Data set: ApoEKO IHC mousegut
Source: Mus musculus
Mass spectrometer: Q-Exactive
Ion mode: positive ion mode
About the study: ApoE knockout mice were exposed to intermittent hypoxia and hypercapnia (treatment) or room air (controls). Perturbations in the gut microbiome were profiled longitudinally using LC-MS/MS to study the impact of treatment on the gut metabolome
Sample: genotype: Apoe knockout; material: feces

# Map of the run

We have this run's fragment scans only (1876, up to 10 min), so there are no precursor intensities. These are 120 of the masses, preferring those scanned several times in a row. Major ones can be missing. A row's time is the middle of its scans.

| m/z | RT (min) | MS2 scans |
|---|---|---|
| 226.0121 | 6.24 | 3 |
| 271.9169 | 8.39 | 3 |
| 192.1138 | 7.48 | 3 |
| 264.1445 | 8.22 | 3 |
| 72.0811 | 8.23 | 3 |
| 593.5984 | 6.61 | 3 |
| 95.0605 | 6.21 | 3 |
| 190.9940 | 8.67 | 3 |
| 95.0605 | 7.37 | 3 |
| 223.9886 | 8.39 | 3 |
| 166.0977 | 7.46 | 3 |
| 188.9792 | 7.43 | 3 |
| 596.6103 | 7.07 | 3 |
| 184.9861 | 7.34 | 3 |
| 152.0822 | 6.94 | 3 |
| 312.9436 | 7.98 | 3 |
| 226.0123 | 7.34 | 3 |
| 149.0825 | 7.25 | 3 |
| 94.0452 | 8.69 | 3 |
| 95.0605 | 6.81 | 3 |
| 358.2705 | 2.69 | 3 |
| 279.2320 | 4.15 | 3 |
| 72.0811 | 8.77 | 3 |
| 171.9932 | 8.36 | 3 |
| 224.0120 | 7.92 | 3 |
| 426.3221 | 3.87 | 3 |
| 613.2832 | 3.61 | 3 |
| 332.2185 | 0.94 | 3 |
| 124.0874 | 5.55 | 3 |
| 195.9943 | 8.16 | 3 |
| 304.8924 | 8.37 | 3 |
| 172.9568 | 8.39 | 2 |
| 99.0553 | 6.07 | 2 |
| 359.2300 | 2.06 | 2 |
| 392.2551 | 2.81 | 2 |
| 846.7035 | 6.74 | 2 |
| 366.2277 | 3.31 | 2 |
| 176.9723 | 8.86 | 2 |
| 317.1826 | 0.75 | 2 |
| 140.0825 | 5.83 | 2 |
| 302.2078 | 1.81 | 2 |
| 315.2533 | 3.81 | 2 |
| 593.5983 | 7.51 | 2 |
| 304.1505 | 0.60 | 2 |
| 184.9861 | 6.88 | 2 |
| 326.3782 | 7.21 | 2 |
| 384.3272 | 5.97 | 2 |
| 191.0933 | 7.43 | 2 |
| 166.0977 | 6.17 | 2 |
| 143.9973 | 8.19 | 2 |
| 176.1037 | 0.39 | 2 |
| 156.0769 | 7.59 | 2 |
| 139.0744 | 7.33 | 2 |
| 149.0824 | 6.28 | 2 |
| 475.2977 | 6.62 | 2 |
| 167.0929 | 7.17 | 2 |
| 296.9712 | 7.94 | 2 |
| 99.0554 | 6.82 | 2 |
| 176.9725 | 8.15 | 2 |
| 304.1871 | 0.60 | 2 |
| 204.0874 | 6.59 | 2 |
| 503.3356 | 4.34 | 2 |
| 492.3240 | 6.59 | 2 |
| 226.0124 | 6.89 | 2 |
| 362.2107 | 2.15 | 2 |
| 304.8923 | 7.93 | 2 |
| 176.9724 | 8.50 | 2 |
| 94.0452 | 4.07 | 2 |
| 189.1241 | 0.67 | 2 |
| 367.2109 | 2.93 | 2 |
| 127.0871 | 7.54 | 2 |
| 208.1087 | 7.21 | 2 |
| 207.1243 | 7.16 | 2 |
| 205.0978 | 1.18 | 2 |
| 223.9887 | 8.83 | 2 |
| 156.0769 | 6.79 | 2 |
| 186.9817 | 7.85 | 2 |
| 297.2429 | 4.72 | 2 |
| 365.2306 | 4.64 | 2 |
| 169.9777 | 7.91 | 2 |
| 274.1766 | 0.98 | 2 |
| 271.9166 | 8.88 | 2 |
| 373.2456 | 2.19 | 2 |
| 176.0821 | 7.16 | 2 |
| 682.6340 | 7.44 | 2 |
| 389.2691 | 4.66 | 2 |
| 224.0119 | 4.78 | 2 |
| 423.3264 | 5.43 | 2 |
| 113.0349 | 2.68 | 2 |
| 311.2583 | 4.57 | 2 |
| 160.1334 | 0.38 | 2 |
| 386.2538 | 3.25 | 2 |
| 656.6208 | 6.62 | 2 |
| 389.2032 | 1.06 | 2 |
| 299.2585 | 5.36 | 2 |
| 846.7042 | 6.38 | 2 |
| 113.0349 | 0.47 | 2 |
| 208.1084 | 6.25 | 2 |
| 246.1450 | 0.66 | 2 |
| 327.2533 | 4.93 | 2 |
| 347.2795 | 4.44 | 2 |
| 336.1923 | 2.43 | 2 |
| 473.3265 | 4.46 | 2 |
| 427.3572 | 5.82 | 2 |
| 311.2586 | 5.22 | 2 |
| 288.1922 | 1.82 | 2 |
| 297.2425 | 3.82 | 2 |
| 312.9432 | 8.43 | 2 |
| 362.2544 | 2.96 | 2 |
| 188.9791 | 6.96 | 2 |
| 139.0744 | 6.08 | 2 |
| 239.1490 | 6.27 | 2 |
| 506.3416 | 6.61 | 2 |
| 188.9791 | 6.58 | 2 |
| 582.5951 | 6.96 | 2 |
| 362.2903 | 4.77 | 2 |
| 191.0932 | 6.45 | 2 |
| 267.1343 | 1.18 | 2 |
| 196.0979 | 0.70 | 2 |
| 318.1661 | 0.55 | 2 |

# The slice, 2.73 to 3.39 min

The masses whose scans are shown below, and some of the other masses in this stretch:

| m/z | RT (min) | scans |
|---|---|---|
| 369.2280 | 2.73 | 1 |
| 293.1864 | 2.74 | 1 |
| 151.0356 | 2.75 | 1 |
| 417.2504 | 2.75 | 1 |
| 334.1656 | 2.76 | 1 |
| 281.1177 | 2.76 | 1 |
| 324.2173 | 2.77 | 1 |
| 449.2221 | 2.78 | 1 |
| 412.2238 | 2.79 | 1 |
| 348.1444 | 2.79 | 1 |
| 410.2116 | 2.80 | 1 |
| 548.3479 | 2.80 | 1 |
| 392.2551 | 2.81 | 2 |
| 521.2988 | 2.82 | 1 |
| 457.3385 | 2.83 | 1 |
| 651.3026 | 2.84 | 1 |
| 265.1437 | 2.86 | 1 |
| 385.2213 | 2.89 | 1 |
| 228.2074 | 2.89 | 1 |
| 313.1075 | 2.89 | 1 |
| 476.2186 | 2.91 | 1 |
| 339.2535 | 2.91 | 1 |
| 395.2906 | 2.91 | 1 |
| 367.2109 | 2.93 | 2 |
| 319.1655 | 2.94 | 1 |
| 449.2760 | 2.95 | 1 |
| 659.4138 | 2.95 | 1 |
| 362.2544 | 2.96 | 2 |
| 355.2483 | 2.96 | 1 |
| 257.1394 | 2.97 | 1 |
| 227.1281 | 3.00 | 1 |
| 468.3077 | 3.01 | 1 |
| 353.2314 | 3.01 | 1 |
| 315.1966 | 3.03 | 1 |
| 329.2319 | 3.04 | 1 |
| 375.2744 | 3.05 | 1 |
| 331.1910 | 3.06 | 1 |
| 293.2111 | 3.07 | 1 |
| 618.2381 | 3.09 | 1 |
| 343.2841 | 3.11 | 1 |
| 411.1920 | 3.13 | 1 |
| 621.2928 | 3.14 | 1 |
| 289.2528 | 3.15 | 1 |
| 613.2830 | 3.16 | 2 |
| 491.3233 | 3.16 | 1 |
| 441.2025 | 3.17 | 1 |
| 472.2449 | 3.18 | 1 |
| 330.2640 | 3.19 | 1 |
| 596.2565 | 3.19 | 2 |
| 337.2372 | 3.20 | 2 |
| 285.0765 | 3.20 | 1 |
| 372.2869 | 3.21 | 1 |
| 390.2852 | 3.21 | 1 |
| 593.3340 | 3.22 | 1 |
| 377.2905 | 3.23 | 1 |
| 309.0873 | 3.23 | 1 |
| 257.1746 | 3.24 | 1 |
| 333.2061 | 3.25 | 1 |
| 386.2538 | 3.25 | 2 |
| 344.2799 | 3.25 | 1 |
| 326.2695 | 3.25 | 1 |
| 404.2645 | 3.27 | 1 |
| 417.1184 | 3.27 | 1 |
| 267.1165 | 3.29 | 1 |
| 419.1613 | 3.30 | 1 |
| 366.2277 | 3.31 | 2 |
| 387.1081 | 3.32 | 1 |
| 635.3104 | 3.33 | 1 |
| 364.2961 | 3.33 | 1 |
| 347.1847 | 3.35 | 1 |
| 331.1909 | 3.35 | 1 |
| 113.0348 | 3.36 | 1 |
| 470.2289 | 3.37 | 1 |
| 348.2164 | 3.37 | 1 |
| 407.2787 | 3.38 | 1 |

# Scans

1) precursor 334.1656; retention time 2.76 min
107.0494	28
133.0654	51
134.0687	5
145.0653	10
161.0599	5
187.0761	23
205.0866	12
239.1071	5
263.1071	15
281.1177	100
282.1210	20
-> Ion C18H24NO5+, likely [M+NH4]+ of C18H20O5; structure open. (p = 0.96).
Annotated peaks: m/z 281.1177 C18H17O3+; m/z 263.1071 C18H15O2+; m/z 239.1071 C16H15O2+; m/z 205.0866 C12H13O3+; m/z 187.0761 C12H11O2+; m/z 161.0599 C10H9O2+; m/z 145.0653 C10H9O+; m/z 133.0654 C9H9O+; m/z 107.0494 C7H7O+

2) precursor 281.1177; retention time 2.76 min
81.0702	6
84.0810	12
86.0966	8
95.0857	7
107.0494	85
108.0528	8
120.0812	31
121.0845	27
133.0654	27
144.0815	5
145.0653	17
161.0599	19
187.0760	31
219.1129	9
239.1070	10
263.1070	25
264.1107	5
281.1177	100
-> Appears at about the same time as scan 1, and together they fit one molecule, C18H20O5, as [M+NH4]+ there and [M+H-2H2O]+ here. From this scan alone: Neutral losses: H2O to 263.1070, C2H2O to 239.1070. By mass alone: 144.0815 C10H10N+, 120.0812 C8H10N+, 107.0494 C7H7O+, 95.0857 C7H11+, 86.0966 C5H12N+, 84.0810 C5H10N+, 81.0702 C6H9+.

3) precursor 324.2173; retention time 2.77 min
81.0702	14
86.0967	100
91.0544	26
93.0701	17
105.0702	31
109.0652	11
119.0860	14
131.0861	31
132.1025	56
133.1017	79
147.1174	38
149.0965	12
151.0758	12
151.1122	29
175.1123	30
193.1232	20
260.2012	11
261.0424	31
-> Tentative: JA-L-Ile (C18H29NO4, [M+H]+), CCC=CCC1C(=O)CCC1CC(=O)NC(C(=O)O)C(C)CC, or a close isomer. Compound class: Organic acids and derivatives > Carboxylic acids and derivatives.
Annotated peaks: m/z 260.2012 C17H26NO+; m/z 193.1232 C12H17O2+; m/z 175.1123 C12H15O+; m/z 151.1122 C10H15O+; m/z 149.0965 C10H13O+; m/z 147.1174 C11H15+; m/z 133.1017 C10H13+; m/z 132.1025 C6H14NO2+; m/z 131.0861 C10H11+; m/z 119.0860 C9H11+; m/z 109.0652 C7H9O+; m/z 105.0702 C8H9+; m/z 93.0701 C7H9+; m/z 91.0544 C7H7+; m/z 86.0967 C5H12N+; m/z 81.0702 C6H9+

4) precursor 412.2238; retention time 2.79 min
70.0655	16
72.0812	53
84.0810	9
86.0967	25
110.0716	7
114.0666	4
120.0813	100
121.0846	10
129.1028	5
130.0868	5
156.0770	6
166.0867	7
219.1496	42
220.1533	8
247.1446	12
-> Ion C23H30N3O4+, likely [M+H]+ of C23H29N3O4; structure open. (p = 0.96).
Annotated peaks: m/z 247.1446 C14H19N2O2+; m/z 219.1496 C13H19N2O+; m/z 166.0867 C9H12NO2+; m/z 156.0770 C6H10N3O2+; m/z 130.0868 C6H12NO2+; m/z 129.1028 C6H13N2O+; m/z 120.0813 C8H10N+; m/z 114.0666 C4H8N3O+; m/z 110.0716 C5H8N3+; m/z 86.0967 C5H12N+; m/z 84.0810 C5H10N+; m/z 72.0812 C4H10N+; m/z 70.0655 C4H8N+
Structure candidates for C23H29N3O4 [M+H]+, most likely first: Val-Phe-Phe, CC(C)C(N)C(=O)NC(Cc1ccccc1)C(=O)NC(Cc1ccccc1)C(=O)O: 0.08; Phe-Val-Phe, CC(C)C(NC(=O)C(N)Cc1ccccc1)C(=O)NC(Cc1ccccc1)C(=O)O: 0.04; something else: 0.88

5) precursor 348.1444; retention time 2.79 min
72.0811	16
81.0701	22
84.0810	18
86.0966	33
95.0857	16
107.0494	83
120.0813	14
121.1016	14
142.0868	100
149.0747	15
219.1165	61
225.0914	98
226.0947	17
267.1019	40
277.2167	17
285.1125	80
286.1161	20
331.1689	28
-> Composition C18H22NO6+; not identified further. (p = 0.92).
Annotated peaks: m/z 285.1125 C17H17O4+; m/z 267.1019 C17H15O3+; m/z 225.0914 C15H13O2+; m/z 219.1165 C17H15+; m/z 121.1016 C9H13+; m/z 107.0494 C7H7O+; m/z 95.0857 C7H11+; m/z 81.0701 C6H9+

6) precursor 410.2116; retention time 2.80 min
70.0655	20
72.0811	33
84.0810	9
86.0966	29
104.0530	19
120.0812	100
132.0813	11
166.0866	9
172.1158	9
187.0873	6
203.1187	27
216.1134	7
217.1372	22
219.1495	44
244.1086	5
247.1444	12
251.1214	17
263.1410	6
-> [M+H]+ of C20H31N3O4S; a weak lead is Leu-Met-Phe, CSCCC(NC(=O)C(N)CC(C)C)C(=O)NC(Cc1ccccc1)C(=O)O or something close to it. This scan alone may not settle the call. (p = 0.51).
Annotated peaks: m/z 251.1214 C13H19N2OS+; m/z 247.1444 C14H19N2O2+; m/z 244.1086 C13H14N3O2+; m/z 219.1495 C13H19N2O+; m/z 217.1372 C10H21N2OS+; m/z 216.1134 C12H14N3O+; m/z 203.1187 C12H15N2O+; m/z 187.0873 C11H11N2O+; m/z 172.1158 C9H18NS+; m/z 166.0866 C9H12NO2+; m/z 132.0813 C9H10N+; m/z 120.0812 C8H10N+; m/z 104.0530 C4H10NS+; m/z 86.0966 C5H12N+; m/z 84.0810 C5H10N+; m/z 72.0811 C4H10N+; m/z 70.0655 C4H8N+

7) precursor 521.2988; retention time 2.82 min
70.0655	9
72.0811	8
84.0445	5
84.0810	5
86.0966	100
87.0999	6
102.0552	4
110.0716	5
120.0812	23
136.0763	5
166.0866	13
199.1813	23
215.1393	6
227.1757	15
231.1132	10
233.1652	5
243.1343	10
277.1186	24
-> Ion C26H41N4O7+, likely [M+H]+ of C26H40N4O7; structure open. (p = 0.98).
Annotated peaks: m/z 277.1186 C14H17N2O4+; m/z 243.1343 C11H19N2O4+; m/z 233.1652 C14H21N2O+; m/z 231.1132 C13H15N2O2+; m/z 227.1757 C12H23N2O2+; m/z 215.1393 C10H19N2O3+; m/z 199.1813 C11H23N2O+; m/z 166.0866 C9H12NO2+; m/z 136.0763 C8H10NO+; m/z 120.0812 C8H10N+; m/z 110.0716 C5H8N3+; m/z 102.0552 C4H8NO2+; m/z 86.0966 C5H12N+; m/z 84.0810 C5H10N+; m/z 84.0445 C4H6NO+; m/z 72.0811 C4H10N+; m/z 70.0655 C4H8N+
Structure candidates for C26H40N4O7 [M+H]+, most likely first: CCC(C)C(N)C(=O)NC(C(=O)NC(CCC(=O)O)C(=O)NC(Cc1ccccc1)C(=O)O)C(C)CC (in silico): 0.11; CCC(C)C(N)C(=O)NC(CC(C)C)C(=O)NC(CCC(=O)O)C(=O)NC(Cc1ccccc1)C(=O)O (in silico): 0.04; CCC(C)C(NC(=O)C(N)CC(C)C)C(=O)NC(CCC(=O)O)C(=O)NC(Cc1ccccc1)C(=O)O (in silico): 0.04; something else: 0.81

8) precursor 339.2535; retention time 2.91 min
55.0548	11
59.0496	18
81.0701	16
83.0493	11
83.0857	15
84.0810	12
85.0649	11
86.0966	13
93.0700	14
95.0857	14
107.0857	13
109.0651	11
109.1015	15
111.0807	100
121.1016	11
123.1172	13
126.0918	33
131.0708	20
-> By mass alone: 131.0708 C6H11O3+, 126.0918 C7H12NO+, 123.1172 C9H15+, 121.1016 C9H13+, 111.0807 C7H11O+, 109.1015 C8H13+, 109.0651 C7H9O+, 107.0857 C8H11+, 95.0857 C7H11+, 93.0700 C7H9+, 86.0966 C5H12N+, 85.0649 C5H9O+, 84.0810 C5H10N+, 83.0857 C6H11+, 83.0493 C5H7O+, 81.0701 C6H9+, 59.0496 C3H7O+, 55.0548 C4H7+.

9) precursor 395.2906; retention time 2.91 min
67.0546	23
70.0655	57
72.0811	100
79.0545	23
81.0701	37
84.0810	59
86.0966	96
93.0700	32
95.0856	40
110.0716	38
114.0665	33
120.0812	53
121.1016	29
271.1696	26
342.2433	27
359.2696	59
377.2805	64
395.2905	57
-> Ion C22H39N2O4+, likely [M+H]+ of C22H38N2O4; structure open. This scan alone may not settle the call. (p = 0.89).
Annotated peaks: m/z 395.2905 C22H39N2O4+ (precursor); m/z 377.2805 C22H37N2O3+; m/z 359.2696 C22H35N2O2+; m/z 342.2433 C22H32NO2+; m/z 121.1016 C9H13+; m/z 120.0812 C8H10N+; m/z 95.0856 C7H11+; m/z 93.0700 C7H9+; m/z 86.0966 C5H12N+; m/z 84.0810 C5H10N+; m/z 81.0701 C6H9+; m/z 79.0545 C6H7+; m/z 72.0811 C4H10N+; m/z 70.0655 C4H8N+; m/z 67.0546 C5H7+

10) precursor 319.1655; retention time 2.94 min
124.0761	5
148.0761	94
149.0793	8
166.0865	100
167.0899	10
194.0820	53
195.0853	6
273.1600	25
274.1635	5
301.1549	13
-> Ion C17H23N2O4+, likely [M+H]+ of C17H22N2O4; structure open. (p = 0.96).
Annotated peaks: m/z 301.1549 C17H21N2O3+; m/z 273.1600 C16H21N2O2+; m/z 194.0820 C10H12NO3+; m/z 166.0865 C9H12NO2+; m/z 148.0761 C9H10NO+; m/z 124.0761 C7H10NO+

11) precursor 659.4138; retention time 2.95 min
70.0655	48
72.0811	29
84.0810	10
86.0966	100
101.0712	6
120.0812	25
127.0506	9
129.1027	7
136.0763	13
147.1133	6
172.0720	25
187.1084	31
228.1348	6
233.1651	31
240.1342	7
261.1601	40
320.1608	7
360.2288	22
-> Ion C34H55N6O7+, likely [M+H]+ of C34H54N6O7; structure open. (p = 0.91). Class: Polypeptides. This scan alone may not settle the call.
Annotated peaks: m/z 360.2288 C20H30N3O3+; m/z 320.1608 C16H22N3O4+; m/z 261.1601 C15H21N2O2+; m/z 240.1342 C11H18N3O3+; m/z 233.1651 C14H21N2O+; m/z 228.1348 C10H18N3O3+; m/z 187.1084 C8H15N2O3+; m/z 172.0720 C6H10N3O3+; m/z 147.1133 C6H15N2O2+; m/z 136.0763 C8H10NO+; m/z 129.1027 C6H13N2O+; m/z 127.0506 C5H7N2O2+; m/z 120.0812 C8H10N+; m/z 101.0712 C4H9N2O+; m/z 86.0966 C5H12N+; m/z 84.0810 C5H10N+; m/z 72.0811 C4H10N+; m/z 70.0655 C4H8N+

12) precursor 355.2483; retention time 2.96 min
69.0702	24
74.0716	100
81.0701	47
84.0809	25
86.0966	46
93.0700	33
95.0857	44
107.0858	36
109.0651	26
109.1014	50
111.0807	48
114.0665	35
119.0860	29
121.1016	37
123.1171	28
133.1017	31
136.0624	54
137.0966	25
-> By mass alone: 137.0966 C9H13O+, 136.0624 C5H6N5+, 133.1017 C10H13+, 123.1171 C9H15+, 121.1016 C9H13+, 119.0860 C9H11+, 114.0665 C4H8N3O+, 111.0807 C7H11O+, 109.1014 C8H13+, 109.0651 C7H9O+, 107.0858 C8H11+, 95.0857 C7H11+, 93.0700 C7H9+, 86.0966 C5H12N+, 84.0809 C5H10N+, 81.0701 C6H9+, 74.0716 C2H8N3+, 69.0702 C5H9+.

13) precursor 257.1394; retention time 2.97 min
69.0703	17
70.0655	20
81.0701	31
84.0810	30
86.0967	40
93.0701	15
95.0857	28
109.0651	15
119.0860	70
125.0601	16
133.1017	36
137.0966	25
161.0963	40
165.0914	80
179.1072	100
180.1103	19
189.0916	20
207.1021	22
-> Neutral losses: C6H10O5 to 95.0857. By mass alone: 137.0966 C9H13O+, 133.1017 C10H13+, 125.0601 C7H9O2+, 119.0860 C9H11+, 109.0651 C7H9O+, 95.0857 C7H11+, 93.0701 C7H9+, 86.0967 C5H12N+, 84.0810 C5H10N+, 81.0701 C6H9+, 70.0655 C4H8N+, 69.0703 C5H9+.

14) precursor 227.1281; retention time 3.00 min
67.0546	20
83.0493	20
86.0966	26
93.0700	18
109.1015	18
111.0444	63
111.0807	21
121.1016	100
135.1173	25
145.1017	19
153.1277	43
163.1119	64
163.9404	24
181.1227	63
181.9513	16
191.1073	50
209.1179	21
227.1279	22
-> Formula only (level 4): ion C12H19O4+; adduct uncertain.
Annotated peaks: m/z 227.1279 C12H19O4+ (precursor); m/z 209.1179 C12H17O3+; m/z 191.1073 C12H15O2+; m/z 181.1227 C11H17O2+; m/z 163.1119 C11H15O+; m/z 153.1277 C10H17O+; m/z 145.1017 C11H13+; m/z 135.1173 C10H15+; m/z 121.1016 C9H13+; m/z 111.0807 C7H11O+; m/z 111.0444 C6H7O2+; m/z 109.1015 C8H13+; m/z 93.0700 C7H9+; m/z 83.0493 C5H7O+; m/z 67.0546 C5H7+

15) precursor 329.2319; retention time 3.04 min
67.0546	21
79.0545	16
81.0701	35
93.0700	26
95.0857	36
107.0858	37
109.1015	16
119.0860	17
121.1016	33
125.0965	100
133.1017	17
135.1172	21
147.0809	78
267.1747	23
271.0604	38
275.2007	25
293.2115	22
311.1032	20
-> Neutral losses: 2 H2O to 293.2115, 3 H2O to 275.2007. By mass alone: 135.1172 C10H15+, 133.1017 C10H13+, 125.0965 C8H13O+, 121.1016 C9H13+, 119.0860 C9H11+, 109.1015 C8H13+, 107.0858 C8H11+, 95.0857 C7H11+, 93.0700 C7H9+, 81.0701 C6H9+, 79.0545 C6H7+, 67.0546 C5H7+.

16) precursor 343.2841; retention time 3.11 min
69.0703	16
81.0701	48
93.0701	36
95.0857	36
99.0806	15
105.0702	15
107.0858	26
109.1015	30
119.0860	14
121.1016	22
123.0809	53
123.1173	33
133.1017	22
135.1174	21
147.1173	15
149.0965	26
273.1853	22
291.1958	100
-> By mass alone: 135.1174 C10H15+, 133.1017 C10H13+, 123.1173 C9H15+, 123.0809 C8H11O+, 121.1016 C9H13+, 119.0860 C9H11+, 109.1015 C8H13+, 107.0858 C8H11+, 105.0702 C8H9+, 99.0806 C6H11O+, 95.0857 C7H11+, 93.0701 C7H9+, 81.0701 C6H9+, 69.0703 C5H9+.

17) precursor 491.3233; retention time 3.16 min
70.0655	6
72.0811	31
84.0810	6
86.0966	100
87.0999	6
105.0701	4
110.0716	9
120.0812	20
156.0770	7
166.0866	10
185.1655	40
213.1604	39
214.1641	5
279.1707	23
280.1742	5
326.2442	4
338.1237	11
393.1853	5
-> [M+H]+ of C26H42N4O5; a weak lead is CC(C)CC(N)C(=O)NC(CC(C)C)C(=O)NC(C(=O)NC(Cc1ccccc1)C(=O)O)C(C)C or something close to it. (p = 0.53). Class: Polypeptides.
Annotated peaks: m/z 326.2442 C17H32N3O3+; m/z 279.1707 C15H23N2O3+; m/z 213.1604 C11H21N2O2+; m/z 185.1655 C10H21N2O+; m/z 166.0866 C9H12NO2+; m/z 156.0770 C6H10N3O2+; m/z 120.0812 C8H10N+; m/z 110.0716 C5H8N3+; m/z 105.0701 C8H9+; m/z 86.0966 C5H12N+; m/z 84.0810 C5H10N+; m/z 72.0811 C4H10N+; m/z 70.0655 C4H8N+

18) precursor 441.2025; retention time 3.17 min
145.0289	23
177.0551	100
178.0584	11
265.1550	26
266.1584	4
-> Level 2: Diferuloyl putrescine | C24H28N2O6 | [M+H]+ | C(CCNC(=O)C=Cc1ccc(O)c(OC)c1)CNC(=O)C=Cc1ccc(O)c(OC)c1. (Benzenoids > Phenols).
Annotated peaks: m/z 265.1550 C14H21N2O3+; m/z 177.0551 C10H9O3+ feruloyl acylium; m/z 145.0289 C9H5O2+

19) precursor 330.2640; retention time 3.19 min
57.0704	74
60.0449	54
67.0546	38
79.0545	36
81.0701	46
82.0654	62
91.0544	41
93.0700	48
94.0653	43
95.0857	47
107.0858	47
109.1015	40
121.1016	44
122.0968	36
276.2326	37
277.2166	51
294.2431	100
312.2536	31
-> Ion C18H36NO4+, likely [M+H]+ of C18H35NO4; structure open. (p = 0.96).
Annotated peaks: m/z 312.2536 C18H34NO3+; m/z 294.2431 C18H32NO2+; m/z 277.2166 C18H29O2+; m/z 276.2326 C18H30NO+; m/z 122.0968 C8H12N+; m/z 121.1016 C9H13+; m/z 109.1015 C8H13+; m/z 107.0858 C8H11+; m/z 95.0857 C7H11+; m/z 94.0653 C6H8N+; m/z 93.0700 C7H9+; m/z 91.0544 C7H7+; m/z 82.0654 C5H8N+; m/z 81.0701 C6H9+; m/z 79.0545 C6H7+; m/z 67.0546 C5H7+; m/z 60.0449 C2H6NO+; m/z 57.0704 C4H9+

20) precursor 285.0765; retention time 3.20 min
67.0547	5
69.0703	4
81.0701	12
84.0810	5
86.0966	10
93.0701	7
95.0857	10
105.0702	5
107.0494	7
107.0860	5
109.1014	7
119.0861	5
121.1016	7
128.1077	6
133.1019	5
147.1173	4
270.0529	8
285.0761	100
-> By mass alone: 128.1077 C7H14NO+, 107.0494 C7H7O+, 105.0702 C8H9+, 86.0966 C5H12N+, 84.0810 C5H10N+, 81.0701 C6H9+, 69.0703 C5H9+, 67.0547 C5H7+.

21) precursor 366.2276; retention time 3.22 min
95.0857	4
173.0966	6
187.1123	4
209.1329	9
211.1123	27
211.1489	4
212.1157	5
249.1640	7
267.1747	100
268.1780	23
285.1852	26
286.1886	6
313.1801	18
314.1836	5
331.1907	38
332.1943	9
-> Ion C20H32NO5+, likely [M+NH4]+ of C20H28O5; structure open. (p = 0.94). Class: Prenol lipids.
Annotated peaks: m/z 331.1907 C20H27O4+; m/z 313.1801 C20H25O3+; m/z 285.1852 C19H25O2+; m/z 267.1747 C19H23O+; m/z 249.1640 C19H21+; m/z 187.1123 C13H15O+; m/z 173.0966 C12H13O+; m/z 95.0857 C7H11+

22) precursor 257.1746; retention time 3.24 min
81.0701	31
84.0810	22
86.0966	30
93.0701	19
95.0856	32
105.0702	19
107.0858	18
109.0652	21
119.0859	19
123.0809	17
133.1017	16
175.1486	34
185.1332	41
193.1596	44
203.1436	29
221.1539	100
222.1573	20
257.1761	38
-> Neutral losses: 2 H2O to 221.1539, 3 H2O to 203.1436, CH2O2 + H2O to 193.1596. By mass alone: 123.0809 C8H11O+, 109.0652 C7H9O+, 107.0858 C8H11+, 95.0856 C7H11+, 93.0701 C7H9+, 86.0966 C5H12N+, 84.0810 C5H10N+, 81.0701 C6H9+.

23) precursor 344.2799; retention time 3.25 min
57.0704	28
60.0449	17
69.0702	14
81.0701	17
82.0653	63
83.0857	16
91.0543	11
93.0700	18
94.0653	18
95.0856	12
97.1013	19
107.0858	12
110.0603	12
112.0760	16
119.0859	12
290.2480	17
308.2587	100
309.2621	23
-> Composition C19H38NO4+; not identified further. (p = 0.99).
Annotated peaks: m/z 308.2587 C19H34NO2+; m/z 290.2480 C19H32NO+; m/z 119.0859 C9H11+; m/z 112.0760 C6H10NO+; m/z 110.0603 C6H8NO+; m/z 107.0858 C8H11+; m/z 97.1013 C7H13+; m/z 95.0856 C7H11+; m/z 94.0653 C6H8N+; m/z 93.0700 C7H9+; m/z 91.0543 C7H7+; m/z 83.0857 C6H11+; m/z 82.0653 C5H8N+; m/z 81.0701 C6H9+; m/z 69.0702 C5H9+; m/z 60.0449 C2H6NO+; m/z 57.0704 C4H9+

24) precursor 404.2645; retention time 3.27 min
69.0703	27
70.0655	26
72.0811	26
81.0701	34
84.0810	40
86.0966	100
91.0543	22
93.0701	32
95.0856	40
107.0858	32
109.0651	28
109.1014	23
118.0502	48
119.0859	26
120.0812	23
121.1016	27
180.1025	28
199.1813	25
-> Composition C20H38NO7+; not identified further. This scan alone may not settle the call. (p = 0.97).
Annotated peaks: m/z 180.1025 C10H14NO2+; m/z 121.1016 C9H13+; m/z 119.0859 C9H11+; m/z 109.1014 C8H13+; m/z 109.0651 C7H9O+; m/z 107.0858 C8H11+; m/z 95.0856 C7H11+; m/z 93.0701 C7H9+; m/z 91.0543 C7H7+; m/z 81.0701 C6H9+; m/z 69.0703 C5H9+

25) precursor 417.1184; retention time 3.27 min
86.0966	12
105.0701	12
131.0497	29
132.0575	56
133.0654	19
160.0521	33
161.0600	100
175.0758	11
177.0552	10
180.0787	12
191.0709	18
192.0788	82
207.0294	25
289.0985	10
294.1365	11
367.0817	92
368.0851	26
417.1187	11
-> By mass alone: 105.0701 C8H9+, 86.0966 C5H12N+.

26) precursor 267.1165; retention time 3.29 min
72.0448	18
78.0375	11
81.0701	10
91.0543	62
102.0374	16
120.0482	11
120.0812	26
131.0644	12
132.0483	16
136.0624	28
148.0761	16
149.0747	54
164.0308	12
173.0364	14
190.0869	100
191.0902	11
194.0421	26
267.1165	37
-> Likely 3-[(2-phenylacetyl)amino]-N-(2-sulfanylethyl)propanamide, O=C(CCNC(=O)Cc1ccccc1)NCCS (C13H18N2O2S, [M+H]+). (p = 0.76).
Annotated peaks: m/z 267.1165 C13H19N2O2S+ (precursor); m/z 190.0869 C11H12NO2+; m/z 149.0747 C5H13N2OS+; m/z 148.0761 C9H10NO+; m/z 132.0483 C5H10NOS+; m/z 131.0644 C5H11N2S+; m/z 120.0812 C8H10N+; m/z 120.0482 C4H10NOS+; m/z 102.0374 C4H8NS+; m/z 91.0543 C7H7+ benzyl/tropylium; m/z 81.0701 C6H9+; m/z 78.0375 C2H8NS+; m/z 72.0448 C3H6NO+
Structure candidates for C13H18N2O2S [M+H]+, most likely first: 3-[(2-phenylacetyl)amino]-N-(2-sulfanylethyl)propanamide, O=C(CCNC(=O)Cc1ccccc1)NCCS: 0.76; something else: 0.24

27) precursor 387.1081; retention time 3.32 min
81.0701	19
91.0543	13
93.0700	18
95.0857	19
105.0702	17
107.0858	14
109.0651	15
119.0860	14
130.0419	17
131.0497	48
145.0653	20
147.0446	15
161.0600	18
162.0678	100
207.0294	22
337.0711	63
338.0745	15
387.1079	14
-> [M+H]+ of C20H18O8; probably Cleomiscosin A, COc1cc(C2Oc3c(OC)cc4ccc(=O)oc4c3OC2CO)ccc1O or a near isomer. (p = 0.83). Class: Coumarinolignans.
Annotated peaks: m/z 387.1079 C20H19O8+ (precursor); m/z 337.0711 C19H13O6+; m/z 207.0294 C10H7O5+; m/z 162.0678 C10H10O2+•; m/z 161.0600 C10H9O2+; m/z 147.0446 C9H7O2+; m/z 145.0653 C10H9O+; m/z 131.0497 C9H7O+; m/z 130.0419 C9H6O+•; m/z 119.0860 C9H11+; m/z 109.0651 C7H9O+; m/z 107.0858 C8H11+; m/z 105.0702 C8H9+; m/z 95.0857 C7H11+; m/z 93.0700 C7H9+; m/z 91.0543 C7H7+; m/z 81.0701 C6H9+
Structure candidates for C20H18O8 [M+H]+, most likely first: Cleomiscosin A, COc1cc(C2Oc3c(OC)cc4ccc(=O)oc4c3OC2CO)ccc1O: 0.39; Cleomiscosin B, COc1cc(C2Oc3c(c(OC)cc4ccc(=O)oc34)OC2CO)ccc1O: 0.32; COc1ccc(C2Oc3c(OC)cc4ccc(=O)oc4c3OC2CO)cc1O: 0.04; something else: 0.25

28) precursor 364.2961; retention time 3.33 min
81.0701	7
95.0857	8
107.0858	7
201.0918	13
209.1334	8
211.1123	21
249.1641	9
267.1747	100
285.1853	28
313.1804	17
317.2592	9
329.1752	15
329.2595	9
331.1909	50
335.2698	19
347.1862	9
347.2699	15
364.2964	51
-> Composition C21H38N3O2+; not identified further. This scan alone may not settle the call. Much of the strong signal is not assigned to this ion.

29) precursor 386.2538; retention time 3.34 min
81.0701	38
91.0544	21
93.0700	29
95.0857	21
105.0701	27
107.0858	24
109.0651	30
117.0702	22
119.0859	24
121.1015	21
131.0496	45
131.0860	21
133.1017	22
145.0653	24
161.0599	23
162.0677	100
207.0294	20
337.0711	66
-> Ion C20H36NO6+, likely [M+NH4]+ of C20H32O6; structure open. (p = 0.96).
Annotated peaks: m/z 162.0677 C10H10O2+•; m/z 161.0599 C10H9O2+; m/z 145.0653 C10H9O+; m/z 133.1017 C10H13+; m/z 131.0860 C10H11+; m/z 131.0496 C9H7O+; m/z 121.1015 C9H13+; m/z 119.0859 C9H11+; m/z 117.0702 C9H9+; m/z 109.0651 C7H9O+; m/z 107.0858 C8H11+; m/z 105.0701 C8H9+; m/z 95.0857 C7H11+; m/z 93.0700 C7H9+; m/z 91.0544 C7H7+; m/z 81.0701 C6H9+

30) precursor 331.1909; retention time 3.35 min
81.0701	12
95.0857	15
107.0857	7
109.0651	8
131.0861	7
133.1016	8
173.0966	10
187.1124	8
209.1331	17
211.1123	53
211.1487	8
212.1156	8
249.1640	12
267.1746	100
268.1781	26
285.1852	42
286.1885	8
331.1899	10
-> Appears at about the same time as scan 21, and the two masses fit one molecule, C20H28O5, as [M+NH4]+ there and [M+H-H2O]+ here. So this ion is probably C20H27O4+.
Annotated peaks: m/z 331.1899 C20H27O4+ (precursor); m/z 285.1852 C19H25O2+; m/z 267.1746 C19H23O+; m/z 249.1640 C19H21+; m/z 211.1487 C16H19+; m/z 211.1123 C15H15O+; m/z 209.1331 C16H17+; m/z 187.1124 C13H15O+; m/z 173.0966 C12H13O+; m/z 133.1016 C10H13+; m/z 131.0861 C10H11+; m/z 109.0651 C7H9O+; m/z 107.0857 C8H11+; m/z 95.0857 C7H11+; m/z 81.0701 C6H9+

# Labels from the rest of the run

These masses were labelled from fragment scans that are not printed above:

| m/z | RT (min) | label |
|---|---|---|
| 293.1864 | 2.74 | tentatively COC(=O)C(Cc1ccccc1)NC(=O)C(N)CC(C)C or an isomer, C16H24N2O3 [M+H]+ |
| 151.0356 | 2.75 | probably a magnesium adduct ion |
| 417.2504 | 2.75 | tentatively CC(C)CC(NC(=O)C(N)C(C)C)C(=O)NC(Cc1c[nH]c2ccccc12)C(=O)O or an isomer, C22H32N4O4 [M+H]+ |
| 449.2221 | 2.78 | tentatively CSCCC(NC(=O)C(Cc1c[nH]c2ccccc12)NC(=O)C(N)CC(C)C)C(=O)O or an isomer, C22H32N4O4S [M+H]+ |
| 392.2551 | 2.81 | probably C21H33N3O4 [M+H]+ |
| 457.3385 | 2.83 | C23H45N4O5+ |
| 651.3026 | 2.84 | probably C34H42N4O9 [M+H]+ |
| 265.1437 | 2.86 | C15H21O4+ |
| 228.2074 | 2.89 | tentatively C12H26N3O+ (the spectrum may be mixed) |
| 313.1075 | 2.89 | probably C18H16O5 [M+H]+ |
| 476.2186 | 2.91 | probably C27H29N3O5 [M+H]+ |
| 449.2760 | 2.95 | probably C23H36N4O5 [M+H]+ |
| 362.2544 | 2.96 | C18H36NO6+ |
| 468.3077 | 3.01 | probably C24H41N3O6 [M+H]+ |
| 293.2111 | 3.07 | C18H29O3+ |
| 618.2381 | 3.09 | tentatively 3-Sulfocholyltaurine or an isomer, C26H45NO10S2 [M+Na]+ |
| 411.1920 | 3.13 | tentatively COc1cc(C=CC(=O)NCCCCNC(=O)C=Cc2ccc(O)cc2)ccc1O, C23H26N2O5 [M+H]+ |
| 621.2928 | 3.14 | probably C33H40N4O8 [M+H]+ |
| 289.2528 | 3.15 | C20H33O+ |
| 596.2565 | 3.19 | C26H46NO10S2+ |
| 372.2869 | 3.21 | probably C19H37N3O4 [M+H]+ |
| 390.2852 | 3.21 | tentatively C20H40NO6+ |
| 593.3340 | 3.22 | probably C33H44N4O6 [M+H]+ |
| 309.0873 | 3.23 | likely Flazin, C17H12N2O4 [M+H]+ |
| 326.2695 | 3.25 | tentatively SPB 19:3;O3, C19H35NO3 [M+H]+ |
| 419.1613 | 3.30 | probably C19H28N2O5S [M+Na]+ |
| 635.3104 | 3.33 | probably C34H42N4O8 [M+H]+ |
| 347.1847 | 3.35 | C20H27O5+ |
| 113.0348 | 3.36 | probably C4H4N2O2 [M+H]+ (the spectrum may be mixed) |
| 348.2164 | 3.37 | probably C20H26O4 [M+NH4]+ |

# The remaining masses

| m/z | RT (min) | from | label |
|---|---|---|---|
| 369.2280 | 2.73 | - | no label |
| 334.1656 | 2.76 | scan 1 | probably C18H20O5 [M+NH4]+ |
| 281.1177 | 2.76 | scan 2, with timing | probably [M+H-2H2O]+ of the molecule that gives 334.1656 (C18H20O5) |
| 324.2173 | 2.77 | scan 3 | tentatively JA-L-Ile or an isomer, C18H29NO4 [M+H]+ |
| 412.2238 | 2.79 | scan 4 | probably C23H29N3O4 [M+H]+ |
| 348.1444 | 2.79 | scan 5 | C18H22NO6+ |
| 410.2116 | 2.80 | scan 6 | tentatively Leu-Met-Phe or an isomer, C20H31N3O4S [M+H]+ |
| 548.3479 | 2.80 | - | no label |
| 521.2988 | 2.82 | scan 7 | probably C26H40N4O7 [M+H]+ |
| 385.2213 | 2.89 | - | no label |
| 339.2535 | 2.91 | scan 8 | no label |
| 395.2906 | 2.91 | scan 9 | probably C22H38N2O4 [M+H]+ |
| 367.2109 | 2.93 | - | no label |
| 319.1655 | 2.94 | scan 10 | probably C17H22N2O4 [M+H]+ |
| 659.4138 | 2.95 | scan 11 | probably C34H54N6O7 [M+H]+ |
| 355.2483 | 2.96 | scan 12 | no label |
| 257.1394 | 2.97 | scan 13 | no label |
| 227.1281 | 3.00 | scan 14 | C12H19O4+ |
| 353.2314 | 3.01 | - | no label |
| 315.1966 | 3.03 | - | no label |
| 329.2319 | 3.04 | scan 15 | no label |
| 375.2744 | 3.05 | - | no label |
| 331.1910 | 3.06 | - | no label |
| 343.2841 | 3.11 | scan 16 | no label |
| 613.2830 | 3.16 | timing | probably [M+NH4]+ of the molecule that gives 618.2381 (tentatively 3-Sulfocholyltaurine or an isomer) |
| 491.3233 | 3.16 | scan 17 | tentatively CC(C)CC(N)C(=O)NC(CC(C)C)C(=O)NC(C(=O)NC(Cc1ccccc1)C(=O)O)C(C)C or an isomer, C26H42N4O5 [M+H]+ |
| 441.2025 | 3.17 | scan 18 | putatively Diferuloyl putrescine, C24H28N2O6 [M+H]+ |
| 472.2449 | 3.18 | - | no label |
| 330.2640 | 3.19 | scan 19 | probably C18H35NO4 [M+H]+ |
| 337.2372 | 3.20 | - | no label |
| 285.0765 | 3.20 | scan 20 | no label |
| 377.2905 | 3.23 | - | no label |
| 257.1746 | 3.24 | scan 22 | no label |
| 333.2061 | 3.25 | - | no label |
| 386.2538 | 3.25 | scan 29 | probably C20H32O6 [M+NH4]+ |
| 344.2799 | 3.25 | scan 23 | C19H38NO4+ |
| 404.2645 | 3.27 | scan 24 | probably C20H38NO7+ |
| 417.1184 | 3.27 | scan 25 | no label |
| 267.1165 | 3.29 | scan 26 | likely 3-[(2-phenylacetyl)amino]-N-(2-sulfanylethyl)propanamide, C13H18N2O2S [M+H]+ |
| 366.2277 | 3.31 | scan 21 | probably C20H28O5 [M+NH4]+ |
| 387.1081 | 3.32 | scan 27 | likely Cleomiscosin A or an isomer, C20H18O8 [M+H]+ |
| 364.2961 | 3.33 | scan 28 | probably C21H38N3O2+ (the spectrum may be mixed) |
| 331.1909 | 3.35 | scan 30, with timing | probably [M+H-H2O]+ of the molecule that gives 366.2277 (C20H28O5) |
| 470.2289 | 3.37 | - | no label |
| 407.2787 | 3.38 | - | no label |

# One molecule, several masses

- At 2.76 min, 2 masses probably come from one molecule, C18H20O5: 334.1656 [M+NH4]+ and 281.1177 [M+H-2H2O]+.
- At 3.09 min, 2 masses probably come from one molecule, tentatively 3-Sulfocholyltaurine or an isomer (C26H45NO10S2): 618.2381 [M+Na]+ and 613.2830 [M+NH4]+.
- At 3.31 min, 2 masses probably come from one molecule, C20H28O5: 366.2277 [M+NH4]+ and 331.1909 [M+H-H2O]+.